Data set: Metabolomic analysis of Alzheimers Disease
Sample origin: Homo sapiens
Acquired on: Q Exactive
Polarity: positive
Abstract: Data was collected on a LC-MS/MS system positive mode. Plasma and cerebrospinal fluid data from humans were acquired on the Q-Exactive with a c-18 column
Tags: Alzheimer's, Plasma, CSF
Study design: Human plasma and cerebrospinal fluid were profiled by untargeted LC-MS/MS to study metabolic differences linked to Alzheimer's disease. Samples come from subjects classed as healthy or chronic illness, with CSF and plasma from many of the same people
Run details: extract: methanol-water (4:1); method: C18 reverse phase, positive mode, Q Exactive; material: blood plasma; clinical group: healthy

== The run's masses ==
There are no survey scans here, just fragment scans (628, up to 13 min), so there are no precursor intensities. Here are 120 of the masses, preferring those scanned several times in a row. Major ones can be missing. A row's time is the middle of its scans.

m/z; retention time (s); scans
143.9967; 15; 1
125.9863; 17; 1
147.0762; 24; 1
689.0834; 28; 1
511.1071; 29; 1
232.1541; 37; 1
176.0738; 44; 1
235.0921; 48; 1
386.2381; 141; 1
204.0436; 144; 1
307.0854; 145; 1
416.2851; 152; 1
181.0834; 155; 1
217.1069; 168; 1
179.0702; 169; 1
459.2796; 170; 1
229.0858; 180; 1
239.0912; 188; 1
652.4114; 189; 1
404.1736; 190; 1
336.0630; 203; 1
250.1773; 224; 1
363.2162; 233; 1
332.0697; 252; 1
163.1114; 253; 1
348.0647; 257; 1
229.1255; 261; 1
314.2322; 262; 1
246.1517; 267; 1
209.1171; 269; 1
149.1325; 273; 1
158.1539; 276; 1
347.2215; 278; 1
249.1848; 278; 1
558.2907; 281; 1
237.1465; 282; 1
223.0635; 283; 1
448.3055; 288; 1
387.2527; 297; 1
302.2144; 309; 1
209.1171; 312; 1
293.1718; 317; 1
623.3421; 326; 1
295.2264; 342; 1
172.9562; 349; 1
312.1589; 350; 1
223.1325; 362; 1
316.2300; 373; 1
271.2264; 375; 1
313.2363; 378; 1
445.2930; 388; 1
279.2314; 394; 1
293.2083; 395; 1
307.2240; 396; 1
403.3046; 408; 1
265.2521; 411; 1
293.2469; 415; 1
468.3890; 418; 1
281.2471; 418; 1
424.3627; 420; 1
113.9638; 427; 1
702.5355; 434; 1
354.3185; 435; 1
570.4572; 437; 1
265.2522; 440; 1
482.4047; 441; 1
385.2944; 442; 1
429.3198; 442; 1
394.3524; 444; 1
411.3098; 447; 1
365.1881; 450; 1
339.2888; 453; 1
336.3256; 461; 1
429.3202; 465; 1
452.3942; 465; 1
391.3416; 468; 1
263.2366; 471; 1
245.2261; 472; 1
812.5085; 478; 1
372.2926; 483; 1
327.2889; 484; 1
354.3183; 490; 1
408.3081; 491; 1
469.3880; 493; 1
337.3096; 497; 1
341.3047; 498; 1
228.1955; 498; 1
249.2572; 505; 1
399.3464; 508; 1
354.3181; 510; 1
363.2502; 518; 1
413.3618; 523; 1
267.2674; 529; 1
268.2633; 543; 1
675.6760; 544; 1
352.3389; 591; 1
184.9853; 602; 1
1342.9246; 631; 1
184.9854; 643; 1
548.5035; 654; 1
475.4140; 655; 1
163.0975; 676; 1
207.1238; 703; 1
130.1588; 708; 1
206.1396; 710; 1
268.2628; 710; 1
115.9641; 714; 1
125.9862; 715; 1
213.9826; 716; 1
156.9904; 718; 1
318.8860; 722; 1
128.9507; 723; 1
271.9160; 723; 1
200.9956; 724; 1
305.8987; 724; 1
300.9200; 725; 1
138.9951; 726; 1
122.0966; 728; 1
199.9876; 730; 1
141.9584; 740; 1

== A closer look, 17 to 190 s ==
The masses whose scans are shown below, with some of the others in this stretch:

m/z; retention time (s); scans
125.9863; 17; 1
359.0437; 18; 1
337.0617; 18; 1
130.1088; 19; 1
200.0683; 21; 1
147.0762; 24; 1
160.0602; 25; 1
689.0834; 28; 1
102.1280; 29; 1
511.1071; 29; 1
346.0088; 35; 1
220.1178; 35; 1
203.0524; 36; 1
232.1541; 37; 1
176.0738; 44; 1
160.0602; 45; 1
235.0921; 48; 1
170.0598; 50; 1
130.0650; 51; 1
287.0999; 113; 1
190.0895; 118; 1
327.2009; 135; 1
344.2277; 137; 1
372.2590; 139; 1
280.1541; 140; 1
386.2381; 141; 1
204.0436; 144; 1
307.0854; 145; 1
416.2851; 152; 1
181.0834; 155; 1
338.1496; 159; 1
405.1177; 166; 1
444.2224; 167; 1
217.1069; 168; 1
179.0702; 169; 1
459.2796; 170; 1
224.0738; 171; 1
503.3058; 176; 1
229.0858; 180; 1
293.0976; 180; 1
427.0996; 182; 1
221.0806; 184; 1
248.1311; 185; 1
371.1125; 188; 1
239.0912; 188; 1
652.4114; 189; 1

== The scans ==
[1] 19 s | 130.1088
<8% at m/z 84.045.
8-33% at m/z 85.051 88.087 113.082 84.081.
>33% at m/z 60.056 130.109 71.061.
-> Likely formula C4H11N5 ([M+H]+, ion C4H12N5+). Confidence 0.98.
Assigned peaks: 130.109 C4H12N5+ (precursor) | 113.082 C4H9N4+ loss of NH3 | 88.087 C3H10N3+ loss of CH2N2 | 71.061 C3H7N2+ loss of CH5N3

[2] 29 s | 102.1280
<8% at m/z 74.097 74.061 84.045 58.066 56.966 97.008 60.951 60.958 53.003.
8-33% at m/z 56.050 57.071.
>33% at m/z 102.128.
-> Ion formula probably C6H16N+.

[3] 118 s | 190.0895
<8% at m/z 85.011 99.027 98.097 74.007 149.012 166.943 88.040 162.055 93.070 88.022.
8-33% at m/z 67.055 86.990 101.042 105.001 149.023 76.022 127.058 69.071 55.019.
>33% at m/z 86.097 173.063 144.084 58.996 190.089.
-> Likely formula C8H15NO2S ([M+H]+, ion C8H16NO2S+). Confidence 1.00.
Assigned peaks: 190.089 C8H16NO2S+ (precursor) | 173.063 C8H13O2S+ loss of NH3 | 144.084 C7H14NS+ loss of CH2O2 | 127.058 C7H11S+ loss of CH5NO2 | 105.001 C3H5O2S+ loss of C5H11N | 101.042 C5H9S+ loss of C3H7NO2 | 86.990 C3H3OS+ | 86.097 C5H12N+ | 85.011 C4H5S+ | 76.022 C2H6NS+ | 69.071 C5H9+ | 67.055 C5H7+ | 58.996 C2H3S+ | 55.019 C3H3O+
Possible structures for C8H15NO2S [M+H]+ (probability): 0.35 2-(2-methylpropyl)-1,3-thiazolidine-4-carboxylic acid, CC(C)CC1NC(C(=O)O)CS1 | 0.17 2-butyl-1,3-thiazolidine-4-carboxylic acid, CCCCC1NC(C(=O)O)CS1 | 0.03 2-butan-2-yl-1,3-thiazolidine-4-carboxylic acid, CCC(C)C1NC(C(=O)O)CS1 | 0.45 other

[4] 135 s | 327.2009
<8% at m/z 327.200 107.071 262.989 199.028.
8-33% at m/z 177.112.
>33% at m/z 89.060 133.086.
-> Ion formula C14H31O8+; adduct and structure open. Confidence 1.00.
Assigned peaks: 327.200 C14H31O8+ (precursor) | 177.112 C8H17O4+ | 133.086 C6H13O3+ | 89.060 C4H9O2+

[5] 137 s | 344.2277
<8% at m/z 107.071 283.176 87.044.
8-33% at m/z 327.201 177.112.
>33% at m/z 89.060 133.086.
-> Best structure, with high confidence: heptaethylene glycol, OCCOCCOCCOCCOCCOCCOCCO (C14H30O8, [M+NH4]+). Confidence 0.96.
Assigned peaks: 327.201 C14H31O8+ loss of NH3 | 177.112 C8H17O4+ (*CCOCCOCCOCCO) | 133.086 C6H13O3+ (*CCOCCOCCO) | 89.060 C4H9O2+ (*CCOCCO)
Possible structures for C14H30O8 [M+NH4]+ (probability): 0.96 heptaethylene glycol, OCCOCCOCCOCCOCCOCCOCCO | 0.04 other

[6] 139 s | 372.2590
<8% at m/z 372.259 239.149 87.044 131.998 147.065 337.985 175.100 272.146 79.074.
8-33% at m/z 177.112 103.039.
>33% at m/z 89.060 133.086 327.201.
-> Likely formula C16H34O8 ([M+NH4]+, ion C16H38NO8+). Confidence 0.86. Likely class: Organooxygen compounds.
Assigned peaks: 372.259 C16H38NO8+ (precursor) | 327.201 C14H31O8+ loss of C2H7N | 239.149 C10H23O6+ | 177.112 C8H17O4+ | 133.086 C6H13O3+ | 103.039 C4H7O3+ | 89.060 C4H9O2+ | 87.044 C4H7O2+

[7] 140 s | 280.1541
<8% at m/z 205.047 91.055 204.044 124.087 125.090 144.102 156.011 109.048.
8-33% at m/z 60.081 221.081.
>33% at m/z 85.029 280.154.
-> C15H22NO4, seen as [M]+. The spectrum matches Phenylacetyl-carnitine, C[N+](C)(C)CC(CC(=O)O)OC(=O)Cc1ccccc1 (MSI level 2).
Assigned peaks: 280.154 C15H22NO4+ (precursor) | 221.081 C12H13O4+ (*CC(CC(=O)O)OC(=O)Cc1ccccc1) | 144.102 C7H14NO2+ | 91.055 C7H7+ benzyl/tropylium | 85.029 C4H5O2+ acylcarnitine marker | 60.081 C3H10N+ protonated trimethylamine

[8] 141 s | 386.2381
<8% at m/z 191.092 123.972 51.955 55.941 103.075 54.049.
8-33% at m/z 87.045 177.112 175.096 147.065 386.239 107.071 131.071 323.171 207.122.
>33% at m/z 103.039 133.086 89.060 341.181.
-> Likely formula C16H32O9 ([M+NH4]+, ion C16H36NO9+). Confidence 0.96.
Assigned peaks: 386.239 C16H36NO9+ (precursor) | 341.181 C14H29O9+ loss of C2H7N | 323.171 C14H27O8+ | 191.092 C8H15O5+ | 177.112 C8H17O4+ | 175.096 C8H15O4+ | 147.065 C6H11O4+ | 133.086 C6H13O3+ | 131.071 C6H11O3+ | 107.071 C4H11O3+ | 103.075 C5H11O2+ | 103.039 C4H7O3+ | 89.060 C4H9O2+ | 87.045 C4H7O2+
Possible structures for C16H32O9 [M+NH4]+ (probability): 0.14 CCOC(=O)COCCOCCOCCOCCOCCOCCO | 0.86 other

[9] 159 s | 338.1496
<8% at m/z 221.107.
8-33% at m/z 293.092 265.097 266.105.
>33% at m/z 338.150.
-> [M+H]+ of C19H19N3O3, probably Zolpidem carboxylic acid, Cc1ccc2nc(-c3ccc(C(=O)O)cc3)c(CC(=O)N(C)C)n2c1. Confidence 0.86.
Assigned peaks: 338.150 C19H20N3O3+ (precursor) | 293.092 C17H13N2O3+ loss of C2H7N | 265.097 C16H13N2O2+ (*Cc1c(-c2ccc(C(=O)O)cc2)nc2ccc(C)cn12) | 221.107 C15H13N2+
Possible structures for C19H19N3O3 [M+H]+ (probability): 0.86 Zolpidem carboxylic acid, Cc1ccc2nc(-c3ccc(C(=O)O)cc3)c(CC(=O)N(C)C)n2c1 | 0.09 Cc1ccc(-c2nc3ccc(C(=O)O)cn3c2CC(=O)N(C)C)cc1 | 0.05 other

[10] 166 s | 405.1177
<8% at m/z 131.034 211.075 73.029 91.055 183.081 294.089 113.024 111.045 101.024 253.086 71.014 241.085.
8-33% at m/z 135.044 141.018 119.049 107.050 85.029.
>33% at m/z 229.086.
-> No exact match. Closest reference: E-Resveratroloside, OCC1OC(Oc2ccc(C=Cc3cc(O)cc(O)c3)cc2)C(O)C(O)C1O ([M+H]+ 391.1387), shifted by +13.9793 (+O -H2). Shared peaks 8, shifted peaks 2. So [M+H]+ of C20H20O9. Reads as CH2 oxidized to a carbonyl. Treat the relationship as a lead only.
Assigned peaks: 229.086 C14H13O3+ | 211.075 C14H11O2+ | 183.081 C13H11O+ | 141.018 C6H5O4+ | 135.044 C8H7O2+ | 119.049 C8H7O+ | 107.050 C7H7O+ | 91.055 C7H7+ | 85.029 C4H5O2+

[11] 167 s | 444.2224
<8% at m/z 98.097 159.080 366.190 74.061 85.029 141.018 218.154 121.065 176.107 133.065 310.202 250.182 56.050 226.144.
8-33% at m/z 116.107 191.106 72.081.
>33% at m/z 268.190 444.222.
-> Likely formula C21H33NO9 ([M+H]+, ion C21H34NO9+). Confidence 0.96.
Assigned peaks: 444.222 C21H34NO9+ (precursor) | 268.190 C15H26NO3+ | 191.106 C12H15O2+ | 159.080 C11H11O+ | 116.107 C6H14NO+ | 98.097 C6H12N+ | 85.029 C4H5O2+ | 74.061 C3H8NO+ | 72.081 C4H10N+
Possible structures for C21H33NO9 [M+H]+ (probability): 0.22 COCCc1ccc(OCC(CNC(C)C)OC2OC(C(=O)O)C(O)C(O)C2O)cc1 (in silico) | 0.78 other

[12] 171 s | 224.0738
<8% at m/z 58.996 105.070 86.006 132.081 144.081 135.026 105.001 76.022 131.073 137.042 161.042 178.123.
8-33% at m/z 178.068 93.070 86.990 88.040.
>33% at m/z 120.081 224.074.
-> Likely formula C11H13NO2S ([M+H]+, ion C11H14NO2S+). Confidence 0.99.
Assigned peaks: 224.074 C11H14NO2S+ (precursor) | 178.068 C10H12NS+ loss of CH2O2 | 144.081 C10H10N+ loss of CH4O2S | 135.026 C8H7S+ loss of C3H7NO2 | 132.081 C9H10N+ loss of C2H4O2S | 120.081 C8H10N+ | 105.070 C8H9+ | 105.001 C3H5O2S+ | 93.070 C7H9+ | 88.040 C3H6NO2+ | 86.990 C3H3OS+ | 86.006 C3H4NS+ | 76.022 C2H6NS+ | 58.996 C2H3S+
Possible structures for C11H13NO2S [M+H]+ (probability): 0.40 2-(4-methylphenyl)-1,3-thiazolidine-4-carboxylic acid, Cc1ccc(C2NC(C(=O)O)CS2)cc1 | 0.05 2-(2-methylphenyl)-1,3-thiazolidine-4-carboxylic acid, Cc1ccccc1C1NC(C(=O)O)CS1 | 0.05 2-(3-methylphenyl)-1,3-thiazolidine-4-carboxylic acid, Cc1cccc(C2NC(C(=O)O)CS2)c1 | 0.50 other

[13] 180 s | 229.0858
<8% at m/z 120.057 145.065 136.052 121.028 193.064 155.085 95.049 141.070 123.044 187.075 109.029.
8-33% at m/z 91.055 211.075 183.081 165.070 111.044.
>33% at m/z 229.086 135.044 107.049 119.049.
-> [M+H]+ of C14H12O3, probably O=C1C=C(C=Cc2ccc(O)cc2)C=C(O)C1. Confidence 0.75.
Assigned peaks: 229.086 C14H13O3+ (precursor) | 211.075 C14H11O2+ loss of H2O | 183.081 C13H11O+ loss of CH2O2 | 165.070 C13H9+ loss of CH2O2 + H2O | 145.065 C10H9O+ loss of C4H4O2 | 135.044 C8H7O2+ (*C=CC1=CC(=O)CC(O)=C1) | 121.028 C7H5O2+ | 119.049 C8H7O+ (*C=Cc1ccc(O)cc1) | 111.044 C6H7O2+ (*C1=CC(=O)CC(O)=C1) | 107.049 C7H7O+ | 91.055 C7H7+ benzyl/tropylium
Possible structures for C14H12O3 [M+H]+ (probability): 0.75 O=C1C=C(C=Cc2ccc(O)cc2)C=C(O)C1 | 0.25 other

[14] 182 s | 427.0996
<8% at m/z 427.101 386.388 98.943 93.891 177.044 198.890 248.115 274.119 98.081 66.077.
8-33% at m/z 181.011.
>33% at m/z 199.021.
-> Likely formula C20H20O9 ([M+Na]+, ion C20H20NaO9+). Confidence 0.82.
Assigned peaks: 427.101 C20H20NaO9+ (precursor) | 199.021 C6H8NaO6+ | 181.011 C6H6NaO5+

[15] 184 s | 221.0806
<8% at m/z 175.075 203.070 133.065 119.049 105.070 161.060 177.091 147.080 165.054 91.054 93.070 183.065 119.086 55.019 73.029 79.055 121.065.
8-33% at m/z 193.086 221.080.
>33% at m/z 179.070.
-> Ion formula C12H13O4+; adduct and structure open. Confidence 1.00.
Assigned peaks: 221.080 C12H13O4+ (precursor) | 203.070 C12H11O3+ loss of H2O | 193.086 C11H13O3+ loss of CO | 179.070 C10H11O3+ loss of C2H2O | 177.091 C11H13O2+ loss of CO2 | 175.075 C11H11O2+ loss of CH2O2 | 165.054 C9H9O3+ loss of C3H4O | 161.060 C10H9O2+ loss of C2H4O2 | 147.080 C10H11O+ loss of C2H2O3 | 133.065 C9H9O+ loss of C3H4O3 | 119.049 C8H7O+ | 105.070 C8H9+ | 91.054 C7H7+
Possible structures for C12H14O5 [M+H-H2O]+ (probability): 0.27 3-carboxy-4-methyl-5-propylene-2-furanpropanoic acid, CC=Cc1oc(CCC(=O)O)c(C(=O)O)c1C | 0.05 3,4-dimethyl-5-carboxyethyl-2-furanacrylic acid, Cc1c(C=CC(=O)O)oc(CCC(=O)O)c1C | 0.68 other

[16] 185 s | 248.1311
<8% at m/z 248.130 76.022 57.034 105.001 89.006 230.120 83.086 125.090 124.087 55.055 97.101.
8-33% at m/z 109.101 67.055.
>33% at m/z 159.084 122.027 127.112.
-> Likely formula C11H21NO3S ([M+H]+, ion C11H22NO3S+). Confidence 0.98.
Assigned peaks: 248.130 C11H22NO3S+ (precursor) | 159.084 C8H15OS+ loss of C3H7NO2 | 127.112 C8H15O+ | 122.027 C3H8NO2S+ | 109.101 C8H13+ | 105.001 C3H5O2S+ | 76.022 C2H6NS+ | 67.055 C5H7+ | 57.034 C3H5O+
Possible structures for C11H21NO3S [M+H]+ (probability): 0.10 CCCCCC(=O)CCSCC(N)C(=O)O (in silico) | 0.90 other

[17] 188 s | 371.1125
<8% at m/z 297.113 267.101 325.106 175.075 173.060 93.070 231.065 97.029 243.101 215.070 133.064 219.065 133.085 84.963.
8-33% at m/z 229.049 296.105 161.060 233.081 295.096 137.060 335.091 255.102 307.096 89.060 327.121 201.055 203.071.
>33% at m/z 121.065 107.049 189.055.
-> Ion formula probably C20H19O7+. Confidence 0.80.
Assigned peaks: 307.096 C19H15O4+ loss of CH2O2 + H2O | 297.113 C18H17O4+ loss of C2H2O3 | 296.105 C18H16O4+• | 255.102 C16H15O3+ | 233.081 C13H13O4+ | 231.065 C13H11O4+ | 203.071 C12H11O3+ | 201.055 C12H9O3+ | 189.055 C11H9O3+ | 175.075 C11H11O2+ | 173.060 C11H9O2+ | 161.060 C10H9O2+ | 137.060 C8H9O2+ | 121.065 C8H9O+ | 107.049 C7H7O+ | 97.029 C5H5O2+ | 93.070 C7H9+ | 89.060 C4H9O2+

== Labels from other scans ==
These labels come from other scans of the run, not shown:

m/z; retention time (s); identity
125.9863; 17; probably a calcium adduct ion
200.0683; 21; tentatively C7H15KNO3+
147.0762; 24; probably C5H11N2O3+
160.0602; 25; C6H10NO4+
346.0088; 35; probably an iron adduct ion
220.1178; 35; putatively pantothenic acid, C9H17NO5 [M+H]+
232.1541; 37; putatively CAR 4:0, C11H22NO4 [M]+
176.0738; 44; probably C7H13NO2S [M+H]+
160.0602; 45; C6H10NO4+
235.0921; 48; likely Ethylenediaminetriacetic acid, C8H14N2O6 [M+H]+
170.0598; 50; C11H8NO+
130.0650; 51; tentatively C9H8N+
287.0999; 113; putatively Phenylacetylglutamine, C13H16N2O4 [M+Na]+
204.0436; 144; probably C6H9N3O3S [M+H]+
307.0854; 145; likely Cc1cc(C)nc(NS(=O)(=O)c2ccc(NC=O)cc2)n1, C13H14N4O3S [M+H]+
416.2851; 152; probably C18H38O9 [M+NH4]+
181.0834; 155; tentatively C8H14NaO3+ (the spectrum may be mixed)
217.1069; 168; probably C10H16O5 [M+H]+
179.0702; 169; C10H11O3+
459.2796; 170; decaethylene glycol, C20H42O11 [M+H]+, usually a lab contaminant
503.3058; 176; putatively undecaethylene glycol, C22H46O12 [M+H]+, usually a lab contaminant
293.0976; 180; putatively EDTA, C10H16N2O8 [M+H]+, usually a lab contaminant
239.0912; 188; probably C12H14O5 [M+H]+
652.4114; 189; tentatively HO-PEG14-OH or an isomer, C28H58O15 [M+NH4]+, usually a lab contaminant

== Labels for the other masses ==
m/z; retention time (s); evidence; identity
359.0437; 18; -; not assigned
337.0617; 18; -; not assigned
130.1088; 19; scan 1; probably C4H11N5 [M+H]+
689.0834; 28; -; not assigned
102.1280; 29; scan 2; tentatively C6H16N+
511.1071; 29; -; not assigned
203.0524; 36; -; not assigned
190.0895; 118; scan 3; probably C8H15NO2S [M+H]+
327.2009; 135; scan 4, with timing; probably [M+H]+ of the molecule that gives 344.2277 (heptaethylene glycol), usually a lab contaminant
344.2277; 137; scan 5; heptaethylene glycol, C14H30O8 [M+NH4]+, usually a lab contaminant
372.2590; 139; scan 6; probably C16H34O8 [M+NH4]+
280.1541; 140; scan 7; putatively Phenylacetyl-carnitine, C15H22NO4 [M]+
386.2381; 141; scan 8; probably C16H32O9 [M+NH4]+
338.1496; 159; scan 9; likely Zolpidem carboxylic acid, C19H19N3O3 [M+H]+
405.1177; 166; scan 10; probably C20H20O9 [M+H]+
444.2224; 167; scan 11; probably C21H33NO9 [M+H]+
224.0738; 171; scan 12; probably C11H13NO2S [M+H]+
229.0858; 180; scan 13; likely O=C1C=C(C=Cc2ccc(O)cc2)C=C(O)C1, C14H12O3 [M+H]+
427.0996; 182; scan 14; probably C20H20O9 [M+Na]+
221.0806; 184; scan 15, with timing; probably [M+H-H2O]+ of the molecule that gives 239.0912 (C12H14O5)
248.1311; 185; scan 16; probably C11H21NO3S [M+H]+
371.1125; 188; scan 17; tentatively C20H19O7+

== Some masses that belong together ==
- At 137 s, 2 masses probably come from one molecule, heptaethylene glycol (C14H30O8), usually a lab contaminant: 344.2277 [M+NH4]+ and 327.2009 [M+H]+.
- At 188 s, 2 masses probably come from one molecule, C12H14O5: 239.0912 [M+H]+ and 221.0806 [M+H-H2O]+.